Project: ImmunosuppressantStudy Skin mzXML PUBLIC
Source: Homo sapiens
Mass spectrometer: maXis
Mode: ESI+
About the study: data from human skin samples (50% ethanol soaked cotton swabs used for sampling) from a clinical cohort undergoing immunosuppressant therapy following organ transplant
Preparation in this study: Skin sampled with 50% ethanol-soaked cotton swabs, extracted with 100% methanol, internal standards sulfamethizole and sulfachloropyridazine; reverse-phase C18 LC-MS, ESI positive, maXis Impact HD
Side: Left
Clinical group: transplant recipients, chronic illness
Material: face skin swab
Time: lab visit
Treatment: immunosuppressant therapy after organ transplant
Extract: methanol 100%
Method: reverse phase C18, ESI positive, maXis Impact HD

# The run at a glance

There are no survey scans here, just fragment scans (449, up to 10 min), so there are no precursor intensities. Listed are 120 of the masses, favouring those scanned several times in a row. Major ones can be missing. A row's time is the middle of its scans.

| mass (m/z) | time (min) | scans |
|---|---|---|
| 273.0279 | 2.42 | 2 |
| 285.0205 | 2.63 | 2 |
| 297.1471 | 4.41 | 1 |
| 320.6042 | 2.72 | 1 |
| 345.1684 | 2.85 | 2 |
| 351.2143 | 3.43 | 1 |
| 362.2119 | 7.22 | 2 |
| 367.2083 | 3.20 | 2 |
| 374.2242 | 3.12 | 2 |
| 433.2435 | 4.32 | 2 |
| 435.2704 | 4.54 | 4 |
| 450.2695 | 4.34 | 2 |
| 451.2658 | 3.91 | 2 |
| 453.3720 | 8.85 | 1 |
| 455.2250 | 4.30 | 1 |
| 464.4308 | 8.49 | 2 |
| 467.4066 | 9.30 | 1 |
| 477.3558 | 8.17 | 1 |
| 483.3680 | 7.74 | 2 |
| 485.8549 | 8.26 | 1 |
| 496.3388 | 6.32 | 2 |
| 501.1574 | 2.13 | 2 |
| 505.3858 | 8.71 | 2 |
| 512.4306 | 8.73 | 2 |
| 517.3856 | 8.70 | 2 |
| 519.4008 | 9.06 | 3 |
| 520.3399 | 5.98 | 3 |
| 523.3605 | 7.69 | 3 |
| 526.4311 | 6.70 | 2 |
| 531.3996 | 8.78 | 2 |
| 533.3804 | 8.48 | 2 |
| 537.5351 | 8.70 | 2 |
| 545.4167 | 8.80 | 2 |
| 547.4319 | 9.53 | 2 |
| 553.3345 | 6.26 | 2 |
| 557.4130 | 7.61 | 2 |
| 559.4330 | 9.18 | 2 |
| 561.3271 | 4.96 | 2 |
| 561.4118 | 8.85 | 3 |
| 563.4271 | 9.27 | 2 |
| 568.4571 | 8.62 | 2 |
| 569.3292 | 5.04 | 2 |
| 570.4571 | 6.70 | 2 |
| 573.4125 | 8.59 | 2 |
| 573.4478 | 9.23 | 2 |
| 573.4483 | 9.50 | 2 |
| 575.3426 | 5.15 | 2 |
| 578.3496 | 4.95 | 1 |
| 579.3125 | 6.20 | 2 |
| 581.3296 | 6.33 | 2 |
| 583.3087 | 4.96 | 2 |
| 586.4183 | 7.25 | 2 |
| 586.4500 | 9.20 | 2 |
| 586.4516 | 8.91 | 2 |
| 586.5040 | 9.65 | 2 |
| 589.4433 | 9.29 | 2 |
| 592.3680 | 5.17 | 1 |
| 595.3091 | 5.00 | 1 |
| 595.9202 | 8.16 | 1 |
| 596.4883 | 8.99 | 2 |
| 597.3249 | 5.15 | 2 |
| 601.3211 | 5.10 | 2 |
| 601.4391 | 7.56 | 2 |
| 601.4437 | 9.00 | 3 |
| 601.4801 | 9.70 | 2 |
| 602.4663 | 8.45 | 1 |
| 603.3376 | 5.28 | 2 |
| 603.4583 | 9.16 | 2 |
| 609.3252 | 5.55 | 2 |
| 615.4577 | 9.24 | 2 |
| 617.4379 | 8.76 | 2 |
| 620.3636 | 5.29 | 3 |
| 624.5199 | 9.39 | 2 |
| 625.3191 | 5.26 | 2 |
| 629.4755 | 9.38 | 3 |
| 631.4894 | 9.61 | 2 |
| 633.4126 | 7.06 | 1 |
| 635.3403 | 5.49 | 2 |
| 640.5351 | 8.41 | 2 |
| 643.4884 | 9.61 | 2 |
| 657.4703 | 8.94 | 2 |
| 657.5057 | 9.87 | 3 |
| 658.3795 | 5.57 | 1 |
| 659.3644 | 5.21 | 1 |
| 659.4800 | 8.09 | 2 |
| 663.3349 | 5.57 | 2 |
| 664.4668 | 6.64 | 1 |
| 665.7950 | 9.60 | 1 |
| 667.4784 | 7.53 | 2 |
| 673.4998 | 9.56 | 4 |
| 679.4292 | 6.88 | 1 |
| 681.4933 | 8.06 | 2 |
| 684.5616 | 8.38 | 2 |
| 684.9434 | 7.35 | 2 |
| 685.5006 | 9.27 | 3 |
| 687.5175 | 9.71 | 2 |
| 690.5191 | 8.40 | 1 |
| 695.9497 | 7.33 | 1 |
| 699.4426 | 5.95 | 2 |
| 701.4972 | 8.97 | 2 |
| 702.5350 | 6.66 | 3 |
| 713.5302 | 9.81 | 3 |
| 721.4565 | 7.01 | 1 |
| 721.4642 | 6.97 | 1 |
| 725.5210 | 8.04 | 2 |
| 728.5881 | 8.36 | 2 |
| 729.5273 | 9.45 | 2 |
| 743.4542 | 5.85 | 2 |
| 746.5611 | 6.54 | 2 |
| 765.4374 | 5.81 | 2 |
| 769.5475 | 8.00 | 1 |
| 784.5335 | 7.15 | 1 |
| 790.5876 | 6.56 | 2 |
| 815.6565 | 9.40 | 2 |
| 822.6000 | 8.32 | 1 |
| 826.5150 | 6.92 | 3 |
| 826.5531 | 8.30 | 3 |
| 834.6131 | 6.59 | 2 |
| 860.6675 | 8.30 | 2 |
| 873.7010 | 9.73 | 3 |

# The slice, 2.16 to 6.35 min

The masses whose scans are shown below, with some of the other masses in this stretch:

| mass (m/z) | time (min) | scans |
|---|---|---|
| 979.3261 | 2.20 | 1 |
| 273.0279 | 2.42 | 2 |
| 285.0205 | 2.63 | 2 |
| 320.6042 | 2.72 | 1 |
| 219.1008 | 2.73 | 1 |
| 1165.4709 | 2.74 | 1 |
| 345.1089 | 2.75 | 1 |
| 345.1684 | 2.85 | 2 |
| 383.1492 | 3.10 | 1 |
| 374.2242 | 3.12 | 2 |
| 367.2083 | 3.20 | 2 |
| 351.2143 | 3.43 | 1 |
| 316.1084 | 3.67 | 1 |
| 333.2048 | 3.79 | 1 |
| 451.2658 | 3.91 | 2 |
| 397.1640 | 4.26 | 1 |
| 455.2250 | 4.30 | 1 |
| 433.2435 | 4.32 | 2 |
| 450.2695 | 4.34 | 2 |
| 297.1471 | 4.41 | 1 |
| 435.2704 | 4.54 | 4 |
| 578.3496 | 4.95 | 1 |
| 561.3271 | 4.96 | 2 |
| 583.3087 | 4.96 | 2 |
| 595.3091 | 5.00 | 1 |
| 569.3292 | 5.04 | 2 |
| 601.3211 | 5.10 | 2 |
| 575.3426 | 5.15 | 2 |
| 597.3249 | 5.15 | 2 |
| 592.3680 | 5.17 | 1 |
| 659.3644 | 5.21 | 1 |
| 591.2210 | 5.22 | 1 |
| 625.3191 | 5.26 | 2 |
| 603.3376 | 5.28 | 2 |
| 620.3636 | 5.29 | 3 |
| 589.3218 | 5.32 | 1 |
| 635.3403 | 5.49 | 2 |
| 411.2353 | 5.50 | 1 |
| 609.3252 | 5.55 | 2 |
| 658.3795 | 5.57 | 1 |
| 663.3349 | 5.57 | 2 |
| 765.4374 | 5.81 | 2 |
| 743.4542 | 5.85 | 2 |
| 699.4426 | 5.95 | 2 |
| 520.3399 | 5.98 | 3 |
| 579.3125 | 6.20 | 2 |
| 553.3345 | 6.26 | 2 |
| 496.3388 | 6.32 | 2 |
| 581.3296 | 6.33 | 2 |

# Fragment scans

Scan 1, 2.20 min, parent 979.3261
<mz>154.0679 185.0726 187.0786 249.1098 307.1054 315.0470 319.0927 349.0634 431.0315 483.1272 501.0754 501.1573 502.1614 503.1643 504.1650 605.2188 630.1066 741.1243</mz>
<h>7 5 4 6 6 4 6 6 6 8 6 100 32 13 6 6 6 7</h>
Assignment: The ion is C40H60NaO26+. A better scan would help confirm this.
Peak formulas, by exact mass: 249.1098 C12H18NaO4+; 315.0470 C14H12NaO7+; 319.0927 C18H16NaO4+; 605.2188 C28H38NaO13+

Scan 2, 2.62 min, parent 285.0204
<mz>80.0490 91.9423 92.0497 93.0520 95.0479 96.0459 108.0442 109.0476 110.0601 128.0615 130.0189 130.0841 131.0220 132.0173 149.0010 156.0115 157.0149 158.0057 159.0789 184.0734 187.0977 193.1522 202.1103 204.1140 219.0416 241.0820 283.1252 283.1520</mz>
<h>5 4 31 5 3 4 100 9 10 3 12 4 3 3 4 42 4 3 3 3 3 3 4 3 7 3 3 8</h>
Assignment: Tentative: Sulfachloropyridazine (C10H9ClN4O2S, [M+H]+), Nc1ccc(S(=O)(=O)Nc2ccc(Cl)nn2)cc1, or a close isomer. Belongs to Benzene and substituted derivatives.
Peak formulas, by exact mass: 80.0490 C5H6N+; 92.0497 C6H6N+; 108.0442 C6H6NO+; 110.0601 C6H8NO+; 156.0115 C6H6NO2S+

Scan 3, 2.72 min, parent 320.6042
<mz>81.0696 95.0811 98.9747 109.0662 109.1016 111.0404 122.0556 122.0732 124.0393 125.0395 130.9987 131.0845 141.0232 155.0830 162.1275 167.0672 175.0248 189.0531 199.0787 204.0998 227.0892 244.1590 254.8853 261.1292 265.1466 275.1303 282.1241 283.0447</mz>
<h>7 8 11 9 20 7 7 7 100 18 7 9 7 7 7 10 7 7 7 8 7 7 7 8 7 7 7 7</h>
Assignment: Small ions: 109.1016 C8H13+, 81.0696 C6H9+. No confident formula. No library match.

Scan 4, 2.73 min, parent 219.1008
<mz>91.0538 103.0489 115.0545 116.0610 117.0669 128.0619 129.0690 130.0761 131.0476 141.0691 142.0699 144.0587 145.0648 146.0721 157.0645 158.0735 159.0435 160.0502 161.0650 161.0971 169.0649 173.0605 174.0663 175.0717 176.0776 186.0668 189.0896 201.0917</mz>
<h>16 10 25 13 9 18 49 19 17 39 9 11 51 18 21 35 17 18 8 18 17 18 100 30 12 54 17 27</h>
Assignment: The ion is C13H15O3+.
Candidates for C13H16O4 [M+H-H2O]+, with the chance of each: COc1cc(C2OCC3COCC32)ccc1O: 0.36; COc1ccc(C2OCC3COCC32)cc1O: 0.10; COc1c(O)cccc1C1OCC2COCC21: 0.04; other: 0.50
Peak formulas, by exact mass: 91.0538 C7H7+; 115.0545 C9H7+; 128.0619 C10H8+•; 129.0690 C10H9+; 141.0691 C11H9+; 145.0648 C10H9O+; 146.0721 C10H10O+•; 157.0645 C11H9O+; 158.0735 C11H10O+•; 159.0435 C10H7O2+; 161.0971 C11H13O+; 169.0649 C12H9O+; 173.0605 C11H9O2+; 186.0668 C12H10O2+•; 201.0917 C13H13O2+

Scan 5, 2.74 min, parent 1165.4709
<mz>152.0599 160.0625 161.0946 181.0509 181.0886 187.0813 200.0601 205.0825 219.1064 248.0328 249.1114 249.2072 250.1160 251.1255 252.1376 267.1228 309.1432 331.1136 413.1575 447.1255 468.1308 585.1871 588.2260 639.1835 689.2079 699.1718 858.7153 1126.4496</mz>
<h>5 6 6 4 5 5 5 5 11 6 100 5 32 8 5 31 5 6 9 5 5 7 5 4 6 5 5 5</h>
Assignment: [2M+H]+ of C28H38O13; a weak lead is COc1cc(CC2COC(c3cc(OC)c(O)c(OC)c3)C2COC2OC(CO)C(O)C(O)C2O)cc(OC)c1O or something close to it. Another ion of the same compound would help confirm this.
Peak formulas, by exact mass: 249.1114 C14H17O4+; 249.2072 C13H29O4+; 267.1228 C14H19O5+; 331.1136 C25H15O+; 413.1575 C23H25O7+; 447.1255 C29H19O5+; 689.2079 C33H37O16+

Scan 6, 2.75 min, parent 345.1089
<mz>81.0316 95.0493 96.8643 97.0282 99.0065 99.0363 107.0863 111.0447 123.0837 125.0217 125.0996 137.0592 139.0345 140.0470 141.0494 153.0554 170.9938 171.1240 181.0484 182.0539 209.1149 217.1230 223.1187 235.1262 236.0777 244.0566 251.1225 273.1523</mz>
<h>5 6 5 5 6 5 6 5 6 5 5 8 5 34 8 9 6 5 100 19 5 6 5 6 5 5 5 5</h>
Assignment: Small ions: 153.0554 C8H9O3+, 111.0447 C6H7O2+, 107.0863 C8H11+. No confident formula. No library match.

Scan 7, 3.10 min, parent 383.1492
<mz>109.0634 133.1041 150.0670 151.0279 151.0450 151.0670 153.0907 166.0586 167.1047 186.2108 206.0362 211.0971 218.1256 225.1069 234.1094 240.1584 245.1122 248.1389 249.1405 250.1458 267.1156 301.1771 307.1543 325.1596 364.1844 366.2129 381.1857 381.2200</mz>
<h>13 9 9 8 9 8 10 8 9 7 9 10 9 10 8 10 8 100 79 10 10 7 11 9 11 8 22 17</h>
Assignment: The ion is C22H23O6+. Another ion of the same compound would help confirm this.

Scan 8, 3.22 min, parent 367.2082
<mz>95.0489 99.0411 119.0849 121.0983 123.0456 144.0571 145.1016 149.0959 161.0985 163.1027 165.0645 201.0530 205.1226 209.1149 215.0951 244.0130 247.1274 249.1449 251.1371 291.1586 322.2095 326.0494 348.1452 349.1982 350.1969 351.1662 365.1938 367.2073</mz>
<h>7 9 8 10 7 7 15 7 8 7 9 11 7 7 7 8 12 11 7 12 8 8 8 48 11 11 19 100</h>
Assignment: Best ion formula, uncertain: C18H32NaO6+. A better scan would help confirm this.

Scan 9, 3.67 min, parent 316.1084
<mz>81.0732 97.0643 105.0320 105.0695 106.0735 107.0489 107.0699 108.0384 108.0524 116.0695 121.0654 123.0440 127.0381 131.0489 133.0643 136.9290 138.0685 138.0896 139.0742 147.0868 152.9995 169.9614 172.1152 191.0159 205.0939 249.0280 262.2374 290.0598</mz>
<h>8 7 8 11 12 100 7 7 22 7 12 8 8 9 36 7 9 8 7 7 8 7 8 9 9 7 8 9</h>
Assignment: Small ions: 121.0654 C8H9O+, 107.0699 C4H11O3+, 105.0695 C8H9+. No confident formula. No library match.

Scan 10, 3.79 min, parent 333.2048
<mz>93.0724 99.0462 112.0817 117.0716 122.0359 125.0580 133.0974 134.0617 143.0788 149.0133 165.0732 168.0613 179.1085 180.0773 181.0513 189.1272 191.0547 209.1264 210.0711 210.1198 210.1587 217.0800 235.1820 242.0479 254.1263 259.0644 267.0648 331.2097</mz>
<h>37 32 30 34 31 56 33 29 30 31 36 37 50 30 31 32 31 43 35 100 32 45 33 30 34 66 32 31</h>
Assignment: Best ion formula, uncertain: C20H29O4+. A better scan would help confirm this. Much of the strong signal is not assigned to this ion.

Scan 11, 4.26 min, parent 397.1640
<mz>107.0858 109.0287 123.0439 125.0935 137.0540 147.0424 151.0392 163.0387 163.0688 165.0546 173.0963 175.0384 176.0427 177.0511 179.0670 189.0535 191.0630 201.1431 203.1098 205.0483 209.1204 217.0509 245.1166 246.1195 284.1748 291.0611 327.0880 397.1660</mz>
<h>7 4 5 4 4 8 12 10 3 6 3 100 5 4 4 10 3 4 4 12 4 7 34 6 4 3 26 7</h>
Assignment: Best ion formula, uncertain: C23H25O6+.
Peak formulas, by exact mass: 107.0858 C8H11+; 123.0439 C7H7O2+; 151.0392 C8H7O3+; 163.0387 C9H7O3+; 165.0546 C9H9O3+; 175.0384 C10H7O3+; 189.0535 C11H9O3+; 205.0483 C11H9O4+; 217.0509 C12H9O4+; 245.1166 C15H17O3+; 327.0880 C18H15O6+; 397.1660 C23H25O6+ (precursor)

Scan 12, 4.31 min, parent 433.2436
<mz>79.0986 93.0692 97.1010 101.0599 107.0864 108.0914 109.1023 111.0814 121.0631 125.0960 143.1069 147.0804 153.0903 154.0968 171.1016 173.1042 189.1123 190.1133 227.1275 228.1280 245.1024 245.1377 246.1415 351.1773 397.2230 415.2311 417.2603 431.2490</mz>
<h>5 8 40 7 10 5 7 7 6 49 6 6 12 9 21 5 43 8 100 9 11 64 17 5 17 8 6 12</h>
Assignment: Best ion formula, uncertain: C21H37O9+.
Peak formulas, by exact mass: 93.0692 C7H9+; 97.1010 C7H13+; 101.0599 C5H9O2+; 107.0864 C8H11+; 111.0814 C7H11O+; 125.0960 C8H13O+; 143.1069 C8H15O2+; 147.0804 C10H11O+; 153.0903 C9H13O2+; 171.1016 C9H15O3+; 189.1123 C9H17O4+; 227.1275 C12H19O4+; 245.1024 C11H17O6+; 245.1377 C12H21O5+; 397.2230 C21H33O7+; 415.2311 C21H35O8+

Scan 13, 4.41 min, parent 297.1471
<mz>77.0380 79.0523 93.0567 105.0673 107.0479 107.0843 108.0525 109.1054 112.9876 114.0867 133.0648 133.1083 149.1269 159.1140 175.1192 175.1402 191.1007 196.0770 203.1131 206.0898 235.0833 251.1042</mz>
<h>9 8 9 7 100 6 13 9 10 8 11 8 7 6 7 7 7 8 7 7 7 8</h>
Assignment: The ion is C19H21O3+. A better scan would help confirm this.

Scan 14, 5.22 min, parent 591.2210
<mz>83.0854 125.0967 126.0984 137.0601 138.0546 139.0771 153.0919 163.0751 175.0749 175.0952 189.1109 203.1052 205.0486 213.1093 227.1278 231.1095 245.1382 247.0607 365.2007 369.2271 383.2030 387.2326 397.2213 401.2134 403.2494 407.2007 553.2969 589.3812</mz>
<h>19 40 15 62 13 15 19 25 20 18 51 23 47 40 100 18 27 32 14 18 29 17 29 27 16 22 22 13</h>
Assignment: Small ions: 153.0919 C9H13O2+, 125.0967 C8H13O+, 83.0854 C6H11+. No confident formula. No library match.

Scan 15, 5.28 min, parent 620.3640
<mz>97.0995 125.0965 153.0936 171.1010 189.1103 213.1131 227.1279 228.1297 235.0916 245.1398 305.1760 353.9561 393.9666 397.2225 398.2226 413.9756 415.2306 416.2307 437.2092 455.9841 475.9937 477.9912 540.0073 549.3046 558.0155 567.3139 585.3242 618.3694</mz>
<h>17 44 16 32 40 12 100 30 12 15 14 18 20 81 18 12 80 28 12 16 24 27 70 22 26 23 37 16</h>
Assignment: The ion is C30H54NO12+.
Peak formulas, by exact mass: 125.0965 C8H13O+; 171.1010 C9H15O3+; 213.1131 C11H17O4+; 227.1279 C12H19O4+; 245.1398 C12H21O5+; 305.1760 C18H25O4+; 397.2225 C21H33O7+; 415.2306 C21H35O8+; 416.2307 C20H34NO8+; 549.3046 C30H45O9+; 567.3139 C30H47O10+; 585.3242 C30H49O11+

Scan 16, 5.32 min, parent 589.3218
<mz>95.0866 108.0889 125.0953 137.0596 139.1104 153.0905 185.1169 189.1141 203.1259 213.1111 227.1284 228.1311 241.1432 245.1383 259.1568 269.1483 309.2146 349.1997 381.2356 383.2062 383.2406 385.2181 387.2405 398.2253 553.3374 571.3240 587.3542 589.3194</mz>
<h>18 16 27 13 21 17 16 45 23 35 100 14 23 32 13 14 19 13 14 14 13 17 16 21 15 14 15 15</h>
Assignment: Best ion formula, uncertain: C29H49O12+. A better scan would help confirm this.

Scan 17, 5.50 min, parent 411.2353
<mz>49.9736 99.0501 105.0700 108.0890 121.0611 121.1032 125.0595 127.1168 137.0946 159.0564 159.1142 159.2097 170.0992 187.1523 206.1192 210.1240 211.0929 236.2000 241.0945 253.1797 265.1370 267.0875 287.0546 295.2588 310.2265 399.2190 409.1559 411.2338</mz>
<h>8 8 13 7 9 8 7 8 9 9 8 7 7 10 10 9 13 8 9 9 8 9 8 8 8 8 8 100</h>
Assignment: Best ion formula, uncertain: C20H36NaO7+. Another ion of the same compound would help confirm this.

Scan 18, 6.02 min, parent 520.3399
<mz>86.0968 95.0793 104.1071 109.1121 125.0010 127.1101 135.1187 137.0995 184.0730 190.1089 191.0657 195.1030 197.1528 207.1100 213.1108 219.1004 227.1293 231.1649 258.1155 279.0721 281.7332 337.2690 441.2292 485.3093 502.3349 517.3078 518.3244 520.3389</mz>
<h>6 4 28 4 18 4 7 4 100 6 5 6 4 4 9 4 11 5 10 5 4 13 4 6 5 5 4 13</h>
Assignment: LPC 18:2, C26H50NO7P, [M+H]+; lysophosphatidylcholine by its class-specific fragments. Double-bond position and branching are not determined.
Peak formulas, by exact mass: 86.0968 C5H12N+; 104.1071 C5H14NO+; 184.0730 C5H15NO4P+; 197.1528 C12H21O2+; 219.1004 C13H15O3+; 227.1293 C12H19O4+; 520.3389 C26H51NO7P+ (precursor)

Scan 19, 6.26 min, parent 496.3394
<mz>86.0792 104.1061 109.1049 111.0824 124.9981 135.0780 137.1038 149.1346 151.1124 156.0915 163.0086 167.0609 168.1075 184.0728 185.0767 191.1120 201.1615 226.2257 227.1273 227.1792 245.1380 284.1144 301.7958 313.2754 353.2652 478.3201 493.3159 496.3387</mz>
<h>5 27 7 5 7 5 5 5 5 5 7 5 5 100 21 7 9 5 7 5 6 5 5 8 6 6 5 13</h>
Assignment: LPC 16:0, C24H50NO7P, [M+H]+; lysophosphatidylcholine by its class-specific fragments. Branching and the place of the chain on the backbone are not determined.
Peak formulas, by exact mass: 104.1061 C5H14NO+; 151.1124 C10H15O+; 184.0728 C5H15NO4P+; 227.1273 C12H19O4+; 227.1792 C17H23+; 313.2754 C19H37O3+; 496.3387 C24H51NO7P+ (precursor)

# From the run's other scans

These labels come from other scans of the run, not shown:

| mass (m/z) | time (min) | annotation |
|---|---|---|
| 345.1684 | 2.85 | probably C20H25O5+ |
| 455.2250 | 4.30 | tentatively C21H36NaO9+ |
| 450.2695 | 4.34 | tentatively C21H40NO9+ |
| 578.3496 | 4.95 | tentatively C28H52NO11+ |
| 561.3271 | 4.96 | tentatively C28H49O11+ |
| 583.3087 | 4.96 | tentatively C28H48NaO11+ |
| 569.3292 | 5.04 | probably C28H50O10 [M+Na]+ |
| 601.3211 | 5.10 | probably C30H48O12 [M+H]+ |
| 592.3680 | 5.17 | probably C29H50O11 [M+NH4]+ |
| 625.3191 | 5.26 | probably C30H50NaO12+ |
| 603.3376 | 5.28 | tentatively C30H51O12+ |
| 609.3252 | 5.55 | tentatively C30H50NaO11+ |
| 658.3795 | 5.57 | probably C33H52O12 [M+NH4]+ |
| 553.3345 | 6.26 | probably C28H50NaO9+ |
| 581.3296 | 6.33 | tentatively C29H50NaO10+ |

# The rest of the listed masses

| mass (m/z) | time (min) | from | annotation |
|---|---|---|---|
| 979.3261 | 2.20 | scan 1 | probably C40H60NaO26+ |
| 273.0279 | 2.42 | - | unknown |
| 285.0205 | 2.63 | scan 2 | tentatively Sulfachloropyridazine or an isomer, C10H9ClN4O2S [M+H]+, often an added standard |
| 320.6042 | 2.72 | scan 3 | unknown |
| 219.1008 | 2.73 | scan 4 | C13H15O3+ |
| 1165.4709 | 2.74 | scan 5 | tentatively COc1cc(CC2COC(c3cc(OC)c(O)c(OC)c3)C2COC2OC(CO)C(O)C(O)C2O)cc(OC)c1O or an isomer, C28H38O13 [2M+H]+ |
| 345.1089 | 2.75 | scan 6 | unknown |
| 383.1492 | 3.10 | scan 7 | probably C22H23O6+ |
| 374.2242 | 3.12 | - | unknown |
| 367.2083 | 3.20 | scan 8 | tentatively C18H32NaO6+ |
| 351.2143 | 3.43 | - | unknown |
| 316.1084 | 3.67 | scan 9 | unknown |
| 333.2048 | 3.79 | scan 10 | tentatively C20H29O4+ (the spectrum may be mixed) |
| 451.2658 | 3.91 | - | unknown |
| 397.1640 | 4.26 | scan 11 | tentatively C23H25O6+ |
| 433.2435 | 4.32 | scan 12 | tentatively C21H37O9+ |
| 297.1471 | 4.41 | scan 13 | probably C19H21O3+ |
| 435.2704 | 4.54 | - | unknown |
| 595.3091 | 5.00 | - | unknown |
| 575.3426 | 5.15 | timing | probably [M+H]+ of the molecule that gives 592.3680 (C29H50O11) |
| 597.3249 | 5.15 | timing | probably [M+Na]+ of the molecule that gives 592.3680 (C29H50O11) |
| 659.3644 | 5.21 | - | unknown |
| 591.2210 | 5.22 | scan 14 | unknown |
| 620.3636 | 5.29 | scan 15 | C30H54NO12+ |
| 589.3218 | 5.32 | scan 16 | tentatively C29H49O12+ |
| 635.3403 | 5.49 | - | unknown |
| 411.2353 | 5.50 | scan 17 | tentatively C20H36NaO7+ |
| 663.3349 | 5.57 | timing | probably [M+Na]+ of the molecule that gives 658.3795 (C33H52O12) |
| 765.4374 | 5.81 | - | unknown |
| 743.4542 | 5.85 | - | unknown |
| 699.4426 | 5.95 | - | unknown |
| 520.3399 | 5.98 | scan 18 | LPC 18:2, C26H50NO7P [M+H]+ |
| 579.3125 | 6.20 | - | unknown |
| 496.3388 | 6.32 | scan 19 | LPC 16:0, C24H50NO7P [M+H]+ |

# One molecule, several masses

- At 5.17 min, 3 masses probably come from one molecule, C29H50O11: 592.3680 [M+NH4]+, 575.3426 [M+H]+ and 597.3249 [M+Na]+.
- At 5.57 min, 2 masses probably come from one molecule, C33H52O12: 658.3795 [M+NH4]+ and 663.3349 [M+Na]+.